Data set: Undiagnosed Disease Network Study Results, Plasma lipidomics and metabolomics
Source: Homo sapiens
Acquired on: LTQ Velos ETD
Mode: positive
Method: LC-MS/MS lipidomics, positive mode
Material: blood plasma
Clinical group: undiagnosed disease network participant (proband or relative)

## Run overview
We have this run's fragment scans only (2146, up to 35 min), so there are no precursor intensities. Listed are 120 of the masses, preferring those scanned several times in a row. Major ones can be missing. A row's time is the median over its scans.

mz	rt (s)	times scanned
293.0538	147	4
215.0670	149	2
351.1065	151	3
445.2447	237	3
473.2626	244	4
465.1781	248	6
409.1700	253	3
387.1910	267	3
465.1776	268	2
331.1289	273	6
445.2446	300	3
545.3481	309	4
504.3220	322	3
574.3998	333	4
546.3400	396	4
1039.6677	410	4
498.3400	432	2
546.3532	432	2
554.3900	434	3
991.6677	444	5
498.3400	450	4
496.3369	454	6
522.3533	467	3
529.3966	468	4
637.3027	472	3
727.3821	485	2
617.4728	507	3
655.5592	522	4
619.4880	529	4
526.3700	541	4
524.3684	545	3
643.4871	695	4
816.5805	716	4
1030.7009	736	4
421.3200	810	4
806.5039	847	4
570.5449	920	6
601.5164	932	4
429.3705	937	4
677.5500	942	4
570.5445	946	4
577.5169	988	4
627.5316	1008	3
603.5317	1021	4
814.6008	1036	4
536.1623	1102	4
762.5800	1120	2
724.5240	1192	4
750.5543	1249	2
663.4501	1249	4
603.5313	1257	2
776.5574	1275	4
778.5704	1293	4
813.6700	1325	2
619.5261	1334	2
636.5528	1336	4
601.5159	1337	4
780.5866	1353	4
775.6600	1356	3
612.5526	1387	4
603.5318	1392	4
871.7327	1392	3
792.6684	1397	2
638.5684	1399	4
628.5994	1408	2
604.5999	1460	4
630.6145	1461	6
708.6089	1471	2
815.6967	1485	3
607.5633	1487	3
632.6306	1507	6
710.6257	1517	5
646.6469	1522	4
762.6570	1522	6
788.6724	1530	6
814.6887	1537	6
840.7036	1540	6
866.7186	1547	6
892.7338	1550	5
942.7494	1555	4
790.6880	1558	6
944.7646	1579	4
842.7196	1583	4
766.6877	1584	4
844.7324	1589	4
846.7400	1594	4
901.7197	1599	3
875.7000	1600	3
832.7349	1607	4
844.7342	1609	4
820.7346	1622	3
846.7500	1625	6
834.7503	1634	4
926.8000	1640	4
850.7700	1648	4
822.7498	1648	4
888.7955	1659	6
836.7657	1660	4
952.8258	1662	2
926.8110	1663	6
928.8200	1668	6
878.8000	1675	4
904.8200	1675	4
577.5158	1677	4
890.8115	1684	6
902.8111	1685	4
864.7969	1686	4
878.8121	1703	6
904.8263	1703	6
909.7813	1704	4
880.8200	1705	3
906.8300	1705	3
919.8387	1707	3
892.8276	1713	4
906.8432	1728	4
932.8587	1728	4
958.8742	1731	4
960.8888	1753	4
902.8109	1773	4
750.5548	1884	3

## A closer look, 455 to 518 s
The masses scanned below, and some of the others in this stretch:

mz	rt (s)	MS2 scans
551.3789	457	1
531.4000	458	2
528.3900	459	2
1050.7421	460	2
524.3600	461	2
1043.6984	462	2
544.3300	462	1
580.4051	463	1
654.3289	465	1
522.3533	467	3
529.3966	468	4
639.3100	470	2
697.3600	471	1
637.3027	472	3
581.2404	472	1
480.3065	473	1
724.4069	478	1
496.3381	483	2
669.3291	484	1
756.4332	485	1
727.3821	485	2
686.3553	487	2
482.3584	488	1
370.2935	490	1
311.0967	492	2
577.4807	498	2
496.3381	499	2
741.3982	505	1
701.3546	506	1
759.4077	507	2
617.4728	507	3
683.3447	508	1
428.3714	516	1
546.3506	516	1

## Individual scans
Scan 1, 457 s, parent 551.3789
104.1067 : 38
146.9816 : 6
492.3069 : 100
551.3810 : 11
Mass differences fit C3H9N to 492.3069. Fragments with one fitting formula: 104.1067 C5H14NO+. Often a marker: 104.1067 (choline); isomers are possible.

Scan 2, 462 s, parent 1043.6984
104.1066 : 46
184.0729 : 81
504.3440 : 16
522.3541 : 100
The ion is C52H105N2O14P2+. Confidence 0.99. Likely class: Glycerophospholipids.
Fragment ions:
- 104.1066: C5H14NO+
- 184.0729: C5H15NO4P+

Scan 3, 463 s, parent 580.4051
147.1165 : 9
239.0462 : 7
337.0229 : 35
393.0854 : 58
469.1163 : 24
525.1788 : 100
Tentative composition C28H59N3O7P+. A better scan would help confirm this. Some main peaks are unassigned, so the spectrum may be mixed.

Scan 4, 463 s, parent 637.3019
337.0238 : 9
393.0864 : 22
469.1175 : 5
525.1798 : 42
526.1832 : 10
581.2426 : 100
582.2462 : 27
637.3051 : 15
Tentative composition C33H51O8P2+. Confidence 0.58.
Ranked candidates for C33H50O8P2 [M+H]+:
- 47% CC(C)(C)c1ccc(OP2(=O)OCC3(CO2)COP(=O)(Oc2ccc(C(C)(C)C)cc2C(C)(C)C)OC3)c(C(C)(C)C)c1
- 53% other
Fragment ions:
- 393.0864: C15H23O8P2+
- 469.1175: C21H27O8P2+ (C12H24 lost)
- 525.1798: C25H35O8P2+ (C8H16 lost)
- 581.2426: C29H43O8P2+ (C4H8 lost)
- 637.3051: C33H51O8P2+ precursor

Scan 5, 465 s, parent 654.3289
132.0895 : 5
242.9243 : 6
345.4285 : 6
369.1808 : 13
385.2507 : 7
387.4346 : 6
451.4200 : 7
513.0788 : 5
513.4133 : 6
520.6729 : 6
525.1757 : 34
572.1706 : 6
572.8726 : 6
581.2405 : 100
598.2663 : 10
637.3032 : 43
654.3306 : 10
Tentative composition C33H54NO8P2+. This spectrum alone may not be enough to confirm it. Confidence 0.63.
Ranked candidates for C33H50O8P2 [M+NH4]+:
- 30% CC(C)(C)c1ccc(OP2(=O)OCC3(CO2)COP(=O)(Oc2ccc(C(C)(C)C)cc2C(C)(C)C)OC3)c(C(C)(C)C)c1
- 70% other
Fragment ions:
- 369.1808: C19H30O5P+
- 385.2507: C21H38O4P+
- 581.2405: C29H43O8P2+ (C4H11N lost)
- 598.2663: C29H46NO8P2+ (C4H8 lost)
- 637.3032: C33H51O8P2+ (NH3 lost)
- 654.3306: C33H54NO8P2+ precursor

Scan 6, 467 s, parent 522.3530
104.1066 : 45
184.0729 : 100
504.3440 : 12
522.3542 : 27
lysophosphatidylcholine; LPC 18:1; C26H52NO7P; [M+H]+. The chain is known only by its carbons and double bonds.
Fragment ions:
- 104.1066: C5H14NO+
- 184.0729: C5H15NO4P+
- 504.3440: C26H51NO6P+ (H2O lost)
- 522.3542: C26H53NO7P+ precursor

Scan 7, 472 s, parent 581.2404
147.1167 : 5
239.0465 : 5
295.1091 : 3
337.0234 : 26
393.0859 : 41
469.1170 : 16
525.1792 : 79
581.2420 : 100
Mass differences fit C4H8 to 525.1792. Fragments with one fitting formula: 147.1167 C11H15+. Ranked ion formulas (unconfirmed): C29H43O8P2+ 0.11.

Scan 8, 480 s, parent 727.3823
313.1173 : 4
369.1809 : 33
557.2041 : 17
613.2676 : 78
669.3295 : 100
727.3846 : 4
Ranked ion formulas (unconfirmed): C32H59N2O16+ 0.13.

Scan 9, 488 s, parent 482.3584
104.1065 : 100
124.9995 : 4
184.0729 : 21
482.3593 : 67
Probably LPC O-16:0, C24H52NO6P, as [M+H]+. Confidence 0.84.
Fragment ions:
- 104.1065: C5H14NO+
- 124.9995: C2H6O4P+
- 184.0729: C5H15NO4P+
- 482.3593: C24H53NO6P+ precursor

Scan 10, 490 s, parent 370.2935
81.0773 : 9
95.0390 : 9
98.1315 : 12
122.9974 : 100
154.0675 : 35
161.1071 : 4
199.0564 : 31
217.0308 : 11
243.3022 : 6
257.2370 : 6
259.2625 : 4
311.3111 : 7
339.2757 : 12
Tentative composition C21H40NO4+. A better scan would help confirm this. Some main peaks are unassigned, so the spectrum may be mixed.

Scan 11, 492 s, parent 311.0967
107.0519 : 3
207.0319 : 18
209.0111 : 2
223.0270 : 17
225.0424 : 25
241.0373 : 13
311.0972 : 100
Likely siloxane background ion. Confidence 0.95.

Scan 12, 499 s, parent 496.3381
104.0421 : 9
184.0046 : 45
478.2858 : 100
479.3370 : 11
The ion is C24H51NO7P+. A better scan would help confirm this. Some main peaks are unassigned, so the spectrum may be mixed.

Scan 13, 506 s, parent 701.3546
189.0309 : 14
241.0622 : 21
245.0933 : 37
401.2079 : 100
Tentative composition C35H59O10P2+. Confidence 0.75.
Fragment ions:
- 189.0309: C7H10O4P+
- 241.0622: C11H14O4P+
- 245.0933: C11H18O4P+
- 401.2079: C20H34O6P+

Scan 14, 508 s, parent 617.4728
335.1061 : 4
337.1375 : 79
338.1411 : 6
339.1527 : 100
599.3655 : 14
Tentative composition C36H66NaO6+. A better scan would help confirm this.

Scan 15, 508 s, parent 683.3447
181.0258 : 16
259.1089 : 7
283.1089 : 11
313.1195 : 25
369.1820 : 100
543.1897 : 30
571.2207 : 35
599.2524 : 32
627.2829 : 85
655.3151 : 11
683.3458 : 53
Tentative composition C35H57O9P2+. This ion alone may not settle the call. Confidence 0.71.
Fragment ions:
- 181.0258: C5H10O5P+
- 259.1089: C12H20O4P+
- 283.1089: C14H20O4P+
- 313.1195: C15H22O5P+
- 369.1820: C19H30O5P+
- 543.1897: C25H37O9P2+ (C10H20 lost)
- 571.2207: C27H41O9P2+ (C8H16 lost)
- 599.2524: C29H45O9P2+ (C6H12 lost)
- 627.2829: C31H49O9P2+ (C4H8 lost)
- 655.3151: C33H53O9P2+ (C2H4 lost)
- 683.3458: C35H57O9P2+ precursor

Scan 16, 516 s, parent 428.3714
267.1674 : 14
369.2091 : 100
Tentative composition C25H50NO4+. Some main peaks are unassigned, so the spectrum may be mixed.

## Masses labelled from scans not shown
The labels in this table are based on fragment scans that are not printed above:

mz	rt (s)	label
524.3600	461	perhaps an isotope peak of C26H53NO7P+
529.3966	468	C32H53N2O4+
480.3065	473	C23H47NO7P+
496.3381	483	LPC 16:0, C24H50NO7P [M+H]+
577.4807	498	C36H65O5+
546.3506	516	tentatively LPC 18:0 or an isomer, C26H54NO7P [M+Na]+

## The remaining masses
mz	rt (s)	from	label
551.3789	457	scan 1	unassigned
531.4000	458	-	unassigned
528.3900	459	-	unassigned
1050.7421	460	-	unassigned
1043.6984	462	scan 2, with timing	probably [2M+H]+ of the molecule that gives 522.3533 (LPC 18:1)
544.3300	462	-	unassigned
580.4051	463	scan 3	tentatively C28H59N3O7P+ (the spectrum may be mixed)
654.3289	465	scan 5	tentatively C33H54NO8P2+
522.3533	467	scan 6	LPC 18:1, C26H52NO7P [M+H]+
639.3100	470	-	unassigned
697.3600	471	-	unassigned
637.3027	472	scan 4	tentatively C33H51O8P2+
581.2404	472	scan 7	unassigned
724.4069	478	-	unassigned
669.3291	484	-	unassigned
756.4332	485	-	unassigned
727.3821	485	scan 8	unassigned
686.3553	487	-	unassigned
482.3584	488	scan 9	likely LPC O-16:0, C24H52NO6P [M+H]+
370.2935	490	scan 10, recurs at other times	tentatively C21H40NO4+ (the spectrum may be mixed) (perhaps background, or a peak's tail)
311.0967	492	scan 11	probably a siloxane background ion
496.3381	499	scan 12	probably C24H51NO7P+ (the spectrum may be mixed)
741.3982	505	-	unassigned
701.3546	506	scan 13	tentatively C35H59O10P2+
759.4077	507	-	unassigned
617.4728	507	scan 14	tentatively C36H66NaO6+
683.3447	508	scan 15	tentatively C35H57O9P2+
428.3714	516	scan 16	tentatively C25H50NO4+ (the spectrum may be mixed)

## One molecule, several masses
- At 467 s, 2 masses probably come from one molecule, LPC 18:1 (C26H52NO7P): 522.3533 [M+H]+ and 1043.6984 [2M+H]+.